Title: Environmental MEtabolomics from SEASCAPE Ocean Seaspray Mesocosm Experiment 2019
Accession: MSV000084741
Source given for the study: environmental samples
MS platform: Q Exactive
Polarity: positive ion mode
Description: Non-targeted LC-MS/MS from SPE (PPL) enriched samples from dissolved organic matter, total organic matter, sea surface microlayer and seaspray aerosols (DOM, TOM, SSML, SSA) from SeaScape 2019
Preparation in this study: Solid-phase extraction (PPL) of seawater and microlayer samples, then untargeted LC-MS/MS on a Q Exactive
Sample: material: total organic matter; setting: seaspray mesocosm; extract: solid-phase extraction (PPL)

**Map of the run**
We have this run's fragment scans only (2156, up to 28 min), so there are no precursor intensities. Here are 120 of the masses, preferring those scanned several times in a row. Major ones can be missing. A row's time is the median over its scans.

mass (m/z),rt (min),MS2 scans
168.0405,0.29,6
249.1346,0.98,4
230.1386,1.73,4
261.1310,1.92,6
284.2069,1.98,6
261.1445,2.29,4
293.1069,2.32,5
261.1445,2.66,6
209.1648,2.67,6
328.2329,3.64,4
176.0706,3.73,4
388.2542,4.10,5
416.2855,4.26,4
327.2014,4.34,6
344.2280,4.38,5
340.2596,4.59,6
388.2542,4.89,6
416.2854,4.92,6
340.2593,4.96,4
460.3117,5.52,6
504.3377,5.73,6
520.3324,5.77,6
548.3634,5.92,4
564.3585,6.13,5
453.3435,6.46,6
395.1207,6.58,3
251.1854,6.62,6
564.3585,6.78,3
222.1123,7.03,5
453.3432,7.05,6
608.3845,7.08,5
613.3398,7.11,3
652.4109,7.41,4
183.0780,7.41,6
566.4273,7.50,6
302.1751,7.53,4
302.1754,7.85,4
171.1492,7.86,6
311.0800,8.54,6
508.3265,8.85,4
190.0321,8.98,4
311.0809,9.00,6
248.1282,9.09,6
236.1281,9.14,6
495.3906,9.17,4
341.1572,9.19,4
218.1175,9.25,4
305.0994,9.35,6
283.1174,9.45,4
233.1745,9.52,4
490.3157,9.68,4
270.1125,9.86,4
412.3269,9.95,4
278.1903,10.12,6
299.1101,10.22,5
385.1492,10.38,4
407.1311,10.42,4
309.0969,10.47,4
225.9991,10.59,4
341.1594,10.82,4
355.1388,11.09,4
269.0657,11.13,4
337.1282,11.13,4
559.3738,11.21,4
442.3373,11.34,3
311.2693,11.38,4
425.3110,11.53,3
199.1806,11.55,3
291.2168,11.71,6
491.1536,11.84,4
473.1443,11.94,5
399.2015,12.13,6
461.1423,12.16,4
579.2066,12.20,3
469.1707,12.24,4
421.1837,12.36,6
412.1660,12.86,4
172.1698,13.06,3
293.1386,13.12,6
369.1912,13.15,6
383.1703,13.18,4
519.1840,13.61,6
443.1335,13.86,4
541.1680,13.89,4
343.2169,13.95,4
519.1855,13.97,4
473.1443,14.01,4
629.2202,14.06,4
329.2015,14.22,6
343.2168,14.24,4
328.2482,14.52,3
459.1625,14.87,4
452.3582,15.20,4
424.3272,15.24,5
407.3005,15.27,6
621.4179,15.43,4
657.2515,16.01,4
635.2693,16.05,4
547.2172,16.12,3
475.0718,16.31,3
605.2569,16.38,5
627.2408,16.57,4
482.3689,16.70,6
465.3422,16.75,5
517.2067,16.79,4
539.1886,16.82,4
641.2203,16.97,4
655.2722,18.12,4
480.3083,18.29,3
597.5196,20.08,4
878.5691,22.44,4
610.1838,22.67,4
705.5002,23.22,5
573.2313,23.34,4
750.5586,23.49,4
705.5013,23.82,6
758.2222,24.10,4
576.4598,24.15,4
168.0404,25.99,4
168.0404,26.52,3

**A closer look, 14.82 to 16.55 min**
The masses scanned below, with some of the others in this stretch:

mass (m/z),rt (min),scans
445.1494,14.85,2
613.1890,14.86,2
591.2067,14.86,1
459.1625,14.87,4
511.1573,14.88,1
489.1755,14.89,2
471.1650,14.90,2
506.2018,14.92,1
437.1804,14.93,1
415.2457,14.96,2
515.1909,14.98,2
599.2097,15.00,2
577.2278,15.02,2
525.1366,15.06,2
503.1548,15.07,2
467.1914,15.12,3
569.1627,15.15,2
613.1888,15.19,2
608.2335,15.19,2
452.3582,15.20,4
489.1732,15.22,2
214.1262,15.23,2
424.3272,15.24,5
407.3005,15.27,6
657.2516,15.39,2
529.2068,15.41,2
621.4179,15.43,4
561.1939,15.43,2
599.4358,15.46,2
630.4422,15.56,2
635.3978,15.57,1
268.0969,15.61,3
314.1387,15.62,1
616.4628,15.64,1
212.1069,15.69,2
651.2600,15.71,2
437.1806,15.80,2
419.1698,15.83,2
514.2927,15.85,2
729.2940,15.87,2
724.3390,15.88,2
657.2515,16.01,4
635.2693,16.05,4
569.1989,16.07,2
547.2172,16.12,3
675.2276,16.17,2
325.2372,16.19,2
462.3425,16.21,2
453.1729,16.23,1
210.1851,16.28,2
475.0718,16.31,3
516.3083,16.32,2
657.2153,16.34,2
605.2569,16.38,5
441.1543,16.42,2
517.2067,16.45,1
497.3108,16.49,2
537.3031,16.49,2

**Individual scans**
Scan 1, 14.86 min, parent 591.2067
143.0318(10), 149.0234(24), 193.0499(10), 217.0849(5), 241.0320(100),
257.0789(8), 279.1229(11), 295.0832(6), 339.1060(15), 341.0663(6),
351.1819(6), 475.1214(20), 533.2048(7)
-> Ion formula C29H35O13+; adduct and structure open. This ion alone may not settle the call.

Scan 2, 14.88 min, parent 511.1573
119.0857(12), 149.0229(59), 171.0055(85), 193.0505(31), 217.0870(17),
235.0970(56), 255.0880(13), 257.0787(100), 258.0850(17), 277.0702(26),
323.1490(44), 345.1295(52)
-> Tentative composition C25H28NaO10+.
Fragment ions: 119.0857 C9H11+ | 149.0229 C8H5O3+ | 235.0970 C13H15O4+ | 257.0787 C13H14NaO4+ | 277.0702 C14H13O6+ | 323.1490 C17H23O6+

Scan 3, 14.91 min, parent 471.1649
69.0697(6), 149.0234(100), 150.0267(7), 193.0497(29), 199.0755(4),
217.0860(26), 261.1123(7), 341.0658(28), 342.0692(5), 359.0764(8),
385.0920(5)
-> Tentative composition C25H27O9+. Possibly formed in the source.
Fragment ions: 69.0697 C5H9+ | 149.0234 C8H5O3+ | 193.0497 C10H9O4+ | 199.0755 C13H11O2+ | 217.0860 C13H13O3+ | 261.1123 C15H17O4+ | 341.0658 C18H13O7+ | 359.0764 C18H15O8+ | 385.0920 C20H17O8+ (C5H10O lost)

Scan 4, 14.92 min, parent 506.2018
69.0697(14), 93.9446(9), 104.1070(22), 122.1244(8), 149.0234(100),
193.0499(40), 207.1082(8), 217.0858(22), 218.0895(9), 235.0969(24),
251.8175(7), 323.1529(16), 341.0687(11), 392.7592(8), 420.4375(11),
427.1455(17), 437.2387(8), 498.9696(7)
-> Tentative composition C25H32NO10+. This ion alone may not settle the call.
Fragment ions: 69.0697 C5H9+ | 149.0234 C8H5O3+ | 193.0499 C10H9O4+ | 217.0858 C13H13O3+ | 235.0969 C13H15O4+

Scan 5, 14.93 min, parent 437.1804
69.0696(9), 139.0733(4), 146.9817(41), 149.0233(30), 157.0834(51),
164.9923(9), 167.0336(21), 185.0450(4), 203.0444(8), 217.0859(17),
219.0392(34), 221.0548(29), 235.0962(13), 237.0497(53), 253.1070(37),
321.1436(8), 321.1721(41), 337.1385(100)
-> Tentative composition C22H29O9+. A better scan would help confirm this. Much of the strong signal is not assigned to this ion.

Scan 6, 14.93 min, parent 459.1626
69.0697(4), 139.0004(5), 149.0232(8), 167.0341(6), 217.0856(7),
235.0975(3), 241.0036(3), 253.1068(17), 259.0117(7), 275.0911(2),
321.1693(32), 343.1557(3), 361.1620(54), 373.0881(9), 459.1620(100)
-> Ion C22H28NaO9+, likely [M+Na]+ of C22H28O9; structure open.
Fragment ions: 69.0697 C5H9+ | 139.0004 C4H4NaO4+ | 149.0232 C8H5O3+ | 167.0341 C8H7O4+ | 217.0856 C13H13O3+ | 253.1068 C13H17O5+ | 275.0911 C15H15O5+ | 321.1693 C18H25O5+ | 361.1620 C18H26NaO6+ (C4H2O3 lost) | 373.0881 C17H18NaO8+ (C5H10O lost) | 459.1620 C22H28NaO9+ precursor
Candidates for C22H28O9 [M+Na]+, with the chance of each: CC(C)(CO)COC(=O)c1ccc(C(=O)OCC(C)(C)COC(=O)C=CC(=O)O)cc1 (in silico), p=0.15 | not listed, p=0.85

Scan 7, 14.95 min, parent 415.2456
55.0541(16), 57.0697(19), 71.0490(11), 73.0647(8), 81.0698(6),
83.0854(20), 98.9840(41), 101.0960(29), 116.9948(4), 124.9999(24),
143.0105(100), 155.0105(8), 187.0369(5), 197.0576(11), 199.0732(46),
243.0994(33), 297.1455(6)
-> Ion C18H40O8P+, likely [M+H]+ of C18H39O8P; structure open. Class: Organic phosphoric acids and derivatives.
Fragment ions: 55.0541 C4H7+ | 57.0697 C4H9+ | 71.0490 C4H7O+ | 73.0647 C4H9O+ | 81.0698 C6H9+ | 83.0854 C6H11+ | 98.9840 H4O4P+ | 101.0960 C6H13O+ | 124.9999 C2H6O4P+ | 143.0105 C2H8O5P+ | 155.0105 C3H8O5P+ | 187.0369 C4H12O6P+ | 197.0576 C6H14O5P+ | 199.0732 C6H16O5P+ | 243.0994 C8H20O6P+ | 297.1455 C12H26O6P+

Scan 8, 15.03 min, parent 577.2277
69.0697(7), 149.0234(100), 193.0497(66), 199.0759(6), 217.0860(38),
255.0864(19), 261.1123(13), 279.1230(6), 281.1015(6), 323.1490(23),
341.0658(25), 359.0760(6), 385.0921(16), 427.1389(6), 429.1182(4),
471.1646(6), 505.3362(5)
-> Ion C29H37O12+, likely [M+H]+ of C29H36O12; structure open.
Fragment ions: 69.0697 C5H9+ | 149.0234 C8H5O3+ | 193.0497 C10H9O4+ | 199.0759 C13H11O2+ | 217.0860 C13H13O3+ | 255.0864 C12H15O6+ | 261.1123 C15H17O4+ | 279.1230 C15H19O5+ | 281.1015 C14H17O6+ | 323.1490 C17H23O6+ | 341.0658 C18H13O7+ | 359.0760 C18H15O8+ | 385.0921 C20H17O8+ | 427.1389 C23H23O8+ | 429.1182 C22H21O9+ | 471.1646 C25H27O9+

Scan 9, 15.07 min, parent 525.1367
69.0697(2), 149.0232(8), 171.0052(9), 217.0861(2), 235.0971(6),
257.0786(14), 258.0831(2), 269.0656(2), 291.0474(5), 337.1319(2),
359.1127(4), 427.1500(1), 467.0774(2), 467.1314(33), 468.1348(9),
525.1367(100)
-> Ion C25H26NaO11+, likely [M+Na]+ of C25H26O11; structure open.
Fragment ions: 69.0697 C5H9+ | 149.0232 C8H5O3+ | 217.0861 C13H13O3+ | 235.0971 C13H15O4+ | 257.0786 C13H14NaO4+ | 269.0656 C12H13O7+ | 291.0474 C12H12NaO7+ | 359.1127 C19H19O7+ | 467.1314 C23H24NaO9+ (C2H2O2 lost) | 525.1367 C25H26NaO11+ precursor

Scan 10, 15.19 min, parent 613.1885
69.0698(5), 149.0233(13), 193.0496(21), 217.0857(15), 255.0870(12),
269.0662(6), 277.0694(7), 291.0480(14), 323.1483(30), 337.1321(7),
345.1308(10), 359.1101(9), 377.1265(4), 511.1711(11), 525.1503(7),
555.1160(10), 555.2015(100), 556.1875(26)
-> Ion formula C29H34NaO13+; adduct and structure open. A better scan would help confirm this.

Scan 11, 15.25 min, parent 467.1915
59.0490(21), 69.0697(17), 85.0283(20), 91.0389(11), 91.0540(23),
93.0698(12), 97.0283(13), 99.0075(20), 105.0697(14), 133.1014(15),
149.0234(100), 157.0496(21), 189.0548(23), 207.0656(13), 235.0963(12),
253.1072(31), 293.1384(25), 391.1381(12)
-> Tentative composition C23H31O10+.
Fragment ions: 59.0490 C3H7O+ | 69.0697 C5H9+ | 85.0283 C4H5O2+ | 91.0389 C3H7O3+ | 91.0540 C7H7+ | 93.0698 C7H9+ | 97.0283 C5H5O2+ | 99.0075 C4H3O3+ | 105.0697 C8H9+ | 133.1014 C10H13+ | 149.0234 C8H5O3+ | 157.0496 C7H9O4+ | 189.0548 C11H9O3+ | 207.0656 C11H11O4+ | 235.0963 C13H15O4+ | 253.1072 C13H17O5+ | 293.1384 C16H21O5+ | 391.1381 C20H23O8+ (C3H8O2 lost)

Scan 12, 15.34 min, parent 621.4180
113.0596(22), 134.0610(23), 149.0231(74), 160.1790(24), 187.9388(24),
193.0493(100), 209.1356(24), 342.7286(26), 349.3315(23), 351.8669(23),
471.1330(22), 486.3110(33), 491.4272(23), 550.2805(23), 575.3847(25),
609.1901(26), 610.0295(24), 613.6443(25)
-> Ion formula C30H62NaO11+; adduct and structure open. This ion alone may not settle the call.

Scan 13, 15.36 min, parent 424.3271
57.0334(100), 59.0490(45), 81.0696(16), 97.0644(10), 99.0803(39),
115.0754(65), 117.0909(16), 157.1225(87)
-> [M+NH4]+ of C21H42O7; best candidate, uncertain: C=CCOCC(C)OCC(C)OCC(C)OCC(C)OCC(C)OCC(C)O. Class: Organooxygen compounds.
Fragment ions: 57.0334 C3H5O+ | 59.0490 C3H7O+ | 81.0696 C6H9+ | 97.0644 C6H9O+ | 99.0803 C6H11O+ | 115.0754 C6H11O2+ | 117.0909 C6H13O2+ | 157.1225 C9H17O2+
Candidates for C21H42O7 [M+NH4]+, with the chance of each: C=CCOCC(C)OCC(C)OCC(C)OCC(C)OCC(C)OCC(C)O, p=0.62 | C=CCOC(C)COC(C)COC(C)COC(C)COC(C)COC(C)CO (in silico), p=0.03 | not listed, p=0.35

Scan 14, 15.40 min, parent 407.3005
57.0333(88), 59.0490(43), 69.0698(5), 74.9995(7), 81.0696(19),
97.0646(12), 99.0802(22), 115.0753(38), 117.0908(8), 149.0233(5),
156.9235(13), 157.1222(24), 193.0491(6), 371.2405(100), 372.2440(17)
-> Elutes with scan 13, and the two masses fit one molecule, C21H42O7, as [M+NH4]+ there and [M+H]+ here. The ion is then C21H43O7+.
Fragment ions: 57.0333 C3H5O+ | 59.0490 C3H7O+ | 69.0698 C5H9+ | 81.0696 C6H9+ | 97.0646 C6H9O+ | 99.0802 C6H11O+ | 115.0753 C6H11O2+ | 117.0908 C6H13O2+ | 157.1222 C9H17O2+

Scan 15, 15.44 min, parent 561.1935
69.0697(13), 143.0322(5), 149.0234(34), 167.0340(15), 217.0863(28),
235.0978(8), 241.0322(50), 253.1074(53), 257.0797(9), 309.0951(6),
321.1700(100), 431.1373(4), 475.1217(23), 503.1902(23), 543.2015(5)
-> Ion C26H34NaO12+, likely [M+Na]+ of C26H34O12; structure open.
Fragment ions: 69.0697 C5H9+ | 143.0322 C4H8NaO4+ | 149.0234 C8H5O3+ | 167.0340 C8H7O4+ | 217.0863 C13H13O3+ | 241.0322 C8H10NaO7+ | 253.1074 C13H17O5+ | 309.0951 C13H18NaO7+ | 321.1700 C18H25O5+ | 475.1217 C21H24NaO11+ (C5H10O lost) | 503.1902 C26H31O10+

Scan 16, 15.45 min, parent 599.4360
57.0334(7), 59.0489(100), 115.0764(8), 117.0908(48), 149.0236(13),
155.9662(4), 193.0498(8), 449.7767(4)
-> [M+H]+ of C30H62O11; best candidate, uncertain: PPG (10), CC(O)COC(C)COC(C)COC(C)COC(C)COC(C)COC(C)COC(C)COC(C)COC(C)CO. Class: Organooxygen compounds.
Fragment ions: 57.0334 C3H5O+ | 59.0489 C3H7O+ | 117.0908 C6H13O2+ | 149.0236 C8H5O3+ | 193.0498 C10H9O4+
Candidates for C30H62O11 [M+H]+, with the chance of each: PPG (10), CC(O)COC(C)COC(C)COC(C)COC(C)COC(C)COC(C)COC(C)COC(C)COC(C)CO, p=0.70 | CC(O)COC(C)COC(C)COC(C)COC(C)COCC(C)OCC(C)OCC(C)OCC(C)OCC(C)O, p=0.05 | not listed, p=0.25

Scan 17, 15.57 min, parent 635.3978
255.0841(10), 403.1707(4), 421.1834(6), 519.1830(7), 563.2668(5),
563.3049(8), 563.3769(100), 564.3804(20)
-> Ion C30H60NaO12+, likely [M+Na]+ of C30H60O12; structure open. A better scan would help confirm this.
Fragment ions: 563.3049 C25H48NaO12+ (C5H12 lost) | 563.3769 C27H56NaO10+ (C3H4O2 lost)

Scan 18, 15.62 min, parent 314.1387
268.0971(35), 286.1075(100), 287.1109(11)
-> [M+H]+ of C18H19NO4, probably Coumarin 314, CCOC(=O)c1cc2cc3c4c(c2oc1=O)CCCN4CCC3. Class: Coumarins and derivatives.
Fragment ions: 268.0971 C16H14NO3+ (C2H6O lost) | 286.1075 C16H16NO4+ (C2H4 lost)
Candidates for C18H19NO4 [M+H]+, with the chance of each: Coumarin 314, CCOC(=O)c1cc2cc3c4c(c2oc1=O)CCCN4CCC3, p=0.86 | not listed, p=0.14

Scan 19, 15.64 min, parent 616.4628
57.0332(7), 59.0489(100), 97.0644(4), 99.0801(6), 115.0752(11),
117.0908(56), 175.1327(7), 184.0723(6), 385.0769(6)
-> [M+NH4]+ of C30H62O11, probably PPG (10), CC(O)COC(C)COC(C)COC(C)COC(C)COC(C)COC(C)COC(C)COC(C)COC(C)CO. Class: Organooxygen compounds.
Fragment ions: 57.0332 C3H5O+ | 59.0489 C3H7O+ | 97.0644 C6H9O+ | 99.0801 C6H11O+ | 115.0752 C6H11O2+ | 117.0908 C6H13O2+ | 175.1327 C9H19O3+
Candidates for C30H62O11 [M+NH4]+, with the chance of each: PPG (10), CC(O)COC(C)COC(C)COC(C)COC(C)COC(C)COC(C)COC(C)COC(C)COC(C)CO, p=0.79 | CC(O)COC(C)COC(C)COC(C)COC(C)COCC(C)OCC(C)OCC(C)OCC(C)OCC(C)O, p=0.06 | not listed, p=0.15

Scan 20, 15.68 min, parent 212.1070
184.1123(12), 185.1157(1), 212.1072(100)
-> Ion C14H14NO+, likely [M+H]+ of C14H13NO; structure open.
Fragment ions: 184.1123 C13H14N+ (CO lost) | 212.1072 C14H14NO+ precursor

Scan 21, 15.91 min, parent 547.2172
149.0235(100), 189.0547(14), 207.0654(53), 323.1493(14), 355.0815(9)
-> Tentative composition C28H35O11+.
Fragment ions: 149.0235 C8H5O3+ | 189.0547 C11H9O3+ | 207.0654 C11H11O4+ | 323.1493 C17H23O6+ | 355.0815 C19H15O7+

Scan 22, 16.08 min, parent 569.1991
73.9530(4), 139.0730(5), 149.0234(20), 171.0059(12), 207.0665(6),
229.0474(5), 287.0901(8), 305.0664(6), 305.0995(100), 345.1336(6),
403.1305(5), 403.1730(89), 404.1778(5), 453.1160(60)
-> Ion C28H34NaO11+, likely [M+Na]+ of C28H34O11; structure open. Class: Carboxylic acids and derivatives.
Fragment ions: 139.0730 C6H12NaO2+ | 149.0234 C8H5O3+ | 229.0474 C11H10NaO4+ | 305.0664 C15H13O7+ | 305.0995 C14H18NaO6+ | 345.1336 C19H21O6+ | 403.1730 C20H28NaO7+ | 453.1160 C22H22NaO9+

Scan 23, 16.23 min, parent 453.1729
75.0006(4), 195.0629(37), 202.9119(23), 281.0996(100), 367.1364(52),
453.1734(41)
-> Ion C20H30NaO10+, likely [M+Na]+ of C20H30O10; structure open.
Fragment ions: 195.0629 C8H12NaO4+ | 281.0996 C12H18NaO6+ | 367.1364 C16H24NaO8+ (C4H6O2 lost) | 453.1734 C20H30NaO10+ precursor
Candidates for C20H30O10 [M+Na]+, with the chance of each: CC1CC(=O)OC(C)CC(=O)OC(C)CC(=O)OC(C)CC(=O)OC(C)CC(=O)O1, p=0.37 | CCC1OC(=O)C(CC)OC(=O)C(CC)OC(=O)C(CC)OC(=O)C(CC)OC1=O, p=0.04 | not listed, p=0.59

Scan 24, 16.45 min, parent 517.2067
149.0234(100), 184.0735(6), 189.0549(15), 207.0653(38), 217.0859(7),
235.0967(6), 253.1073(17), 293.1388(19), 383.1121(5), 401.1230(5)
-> Ion formula C27H33O10+; adduct and structure open.
Fragment ions: 149.0234 C8H5O3+ | 189.0549 C11H9O3+ | 207.0653 C11H11O4+ | 217.0859 C13H13O3+ | 235.0967 C13H15O4+ | 253.1073 C13H17O5+ | 293.1388 C16H21O5+ | 383.1121 C21H19O7+ | 401.1230 C21H21O8+

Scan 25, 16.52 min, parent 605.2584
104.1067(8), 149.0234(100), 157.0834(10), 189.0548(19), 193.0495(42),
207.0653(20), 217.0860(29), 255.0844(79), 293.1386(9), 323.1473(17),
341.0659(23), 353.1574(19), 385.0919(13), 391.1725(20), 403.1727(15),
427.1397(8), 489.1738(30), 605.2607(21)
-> Ion C29H42NaO12+, likely [M+Na]+ of C29H42O12; structure open. A better scan would help confirm this.
Fragment ions: 149.0234 C8H5O3+ | 157.0834 C6H14NaO3+ | 189.0548 C11H9O3+ | 193.0495 C10H9O4+ | 207.0653 C11H11O4+ | 217.0860 C13H13O3+ | 255.0844 C10H16NaO6+ | 293.1386 C16H21O5+ | 323.1473 C15H24NaO6+ | 353.1574 C16H26NaO7+ | 391.1725 C19H28NaO7+ | 403.1727 C20H28NaO7+ | 489.1738 C23H30NaO10+ | 605.2607 C29H42NaO12+ precursor

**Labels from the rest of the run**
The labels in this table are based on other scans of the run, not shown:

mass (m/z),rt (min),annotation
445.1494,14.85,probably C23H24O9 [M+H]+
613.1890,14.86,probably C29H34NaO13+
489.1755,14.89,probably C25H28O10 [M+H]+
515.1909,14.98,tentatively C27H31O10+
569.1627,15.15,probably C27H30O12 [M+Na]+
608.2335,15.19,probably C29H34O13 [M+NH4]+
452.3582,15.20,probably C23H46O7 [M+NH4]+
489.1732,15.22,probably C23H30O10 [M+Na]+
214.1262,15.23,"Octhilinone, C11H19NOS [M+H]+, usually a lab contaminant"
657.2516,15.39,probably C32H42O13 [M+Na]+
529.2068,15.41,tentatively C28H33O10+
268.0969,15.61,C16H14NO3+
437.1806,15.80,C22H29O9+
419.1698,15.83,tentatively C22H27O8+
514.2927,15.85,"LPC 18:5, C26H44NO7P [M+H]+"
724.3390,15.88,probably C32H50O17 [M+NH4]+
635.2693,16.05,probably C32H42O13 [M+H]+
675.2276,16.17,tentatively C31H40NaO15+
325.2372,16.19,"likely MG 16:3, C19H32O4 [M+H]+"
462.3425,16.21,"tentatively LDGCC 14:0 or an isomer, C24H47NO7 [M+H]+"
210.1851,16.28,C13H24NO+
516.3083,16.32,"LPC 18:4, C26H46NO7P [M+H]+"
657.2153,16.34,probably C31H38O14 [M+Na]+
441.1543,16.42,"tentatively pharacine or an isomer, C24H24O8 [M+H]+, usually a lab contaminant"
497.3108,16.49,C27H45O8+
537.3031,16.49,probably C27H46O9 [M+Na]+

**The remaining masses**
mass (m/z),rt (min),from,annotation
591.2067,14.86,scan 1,probably C29H35O13+
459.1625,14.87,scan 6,probably C22H28O9 [M+Na]+
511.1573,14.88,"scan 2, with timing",probably [M+Na]+ of the molecule that gives 489.1755 (C25H28O10)
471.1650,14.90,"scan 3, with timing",probably [M+H-H2O]+ of the molecule that gives 489.1755 (C25H28O10)
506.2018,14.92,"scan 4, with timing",probably [M+NH4]+ of the molecule that gives 489.1755 (C25H28O10)
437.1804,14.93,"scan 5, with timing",probably [M+H]+ of the molecule that gives 459.1625 (C22H28O9)
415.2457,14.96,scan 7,probably C18H39O8P [M+H]+
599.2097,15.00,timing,probably [M+Na]+ of the molecule that gives 577.2278 (C29H36O12)
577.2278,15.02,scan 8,probably C29H36O12 [M+H]+
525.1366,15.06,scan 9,probably C25H26O11 [M+Na]+
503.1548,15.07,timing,probably [M+H]+ of the molecule that gives 525.1366 (C25H26O11)
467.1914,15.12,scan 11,tentatively C23H31O10+
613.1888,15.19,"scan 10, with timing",probably [M+Na]+ of the molecule that gives 608.2335 (C29H34O13)
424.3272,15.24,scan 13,"tentatively C=CCOCC(C)OCC(C)OCC(C)OCC(C)OCC(C)OCC(C)O, C21H42O7 [M+NH4]+, usually a lab contaminant"
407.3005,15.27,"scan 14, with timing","probably [M+H]+ of the molecule that gives 424.3272 (tentatively C=CCOCC(C)OCC(C)OCC(C)OCC(C)OCC(C)OCC(C)O), usually a lab contaminant"
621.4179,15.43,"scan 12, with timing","probably [M+Na]+ of the molecule that gives 599.4358 (tentatively PPG (10)), usually a lab contaminant"
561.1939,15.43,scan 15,probably C26H34O12 [M+Na]+
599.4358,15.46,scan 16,"tentatively PPG (10), C30H62O11 [M+H]+, usually a lab contaminant"
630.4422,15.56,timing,probably [M+NH4]+ of the molecule that gives 635.3978 (C30H60O12)
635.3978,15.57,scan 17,probably C30H60O12 [M+Na]+
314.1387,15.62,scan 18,"likely Coumarin 314, C18H19NO4 [M+H]+, usually a lab contaminant"
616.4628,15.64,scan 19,"likely PPG (10), C30H62O11 [M+NH4]+, usually a lab contaminant"
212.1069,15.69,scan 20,probably C14H13NO [M+H]+
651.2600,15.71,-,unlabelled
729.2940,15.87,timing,probably [M+Na]+ of the molecule that gives 724.3390 (C32H50O17)
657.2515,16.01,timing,probably [M+Na]+ of the molecule that gives 635.2693 (C32H42O13)
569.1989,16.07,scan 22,probably C28H34O11 [M+Na]+
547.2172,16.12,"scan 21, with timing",probably [M+H]+ of the molecule that gives 569.1989 (C28H34O11)
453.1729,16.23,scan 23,probably C20H30O10 [M+Na]+
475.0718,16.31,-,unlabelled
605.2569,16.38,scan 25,probably C29H42O12 [M+Na]+
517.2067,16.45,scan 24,C27H33O10+

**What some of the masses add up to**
- At 14.87 min, 2 masses probably come from one molecule, C22H28O9: 459.1625 [M+Na]+ and 437.1804 [M+H]+.
- At 14.89 min, 4 masses probably come from one molecule, C25H28O10: 489.1755 [M+H]+, 511.1573 [M+Na]+, 506.2018 [M+NH4]+ and 471.1650 [M+H-H2O]+.
- At 15.02 min, 2 masses probably come from one molecule, C29H36O12: 577.2278 [M+H]+ and 599.2097 [M+Na]+.
- At 15.06 min, 2 masses probably come from one molecule, C25H26O11: 525.1366 [M+Na]+ and 503.1548 [M+H]+.
- At 15.19 min, 2 masses probably come from one molecule, C29H34O13: 608.2335 [M+NH4]+ and 613.1888 [M+Na]+.
- At 15.24 min, 2 masses probably come from one molecule, tentatively C=CCOCC(C)OCC(C)OCC(C)OCC(C)OCC(C)OCC(C)O (C21H42O7), usually a lab contaminant: 424.3272 [M+NH4]+ and 407.3005 [M+H]+.
- At 15.46 min, 2 masses probably come from one molecule, tentatively PPG (10) (C30H62O11), usually a lab contaminant: 599.4358 [M+H]+ and 621.4179 [M+Na]+.
- At 15.57 min, 2 masses probably come from one molecule, C30H60O12: 635.3978 [M+Na]+ and 630.4422 [M+NH4]+.
- At 15.88 min, 2 masses probably come from one molecule, C32H50O17: 724.3390 [M+NH4]+ and 729.2940 [M+Na]+.
- At 16.05 min, 2 masses probably come from one molecule, C32H42O13: 635.2693 [M+H]+ and 657.2515 [M+Na]+.
- At 16.07 min, 2 masses probably come from one molecule, C28H34O11: 569.1989 [M+Na]+ and 547.2172 [M+H]+.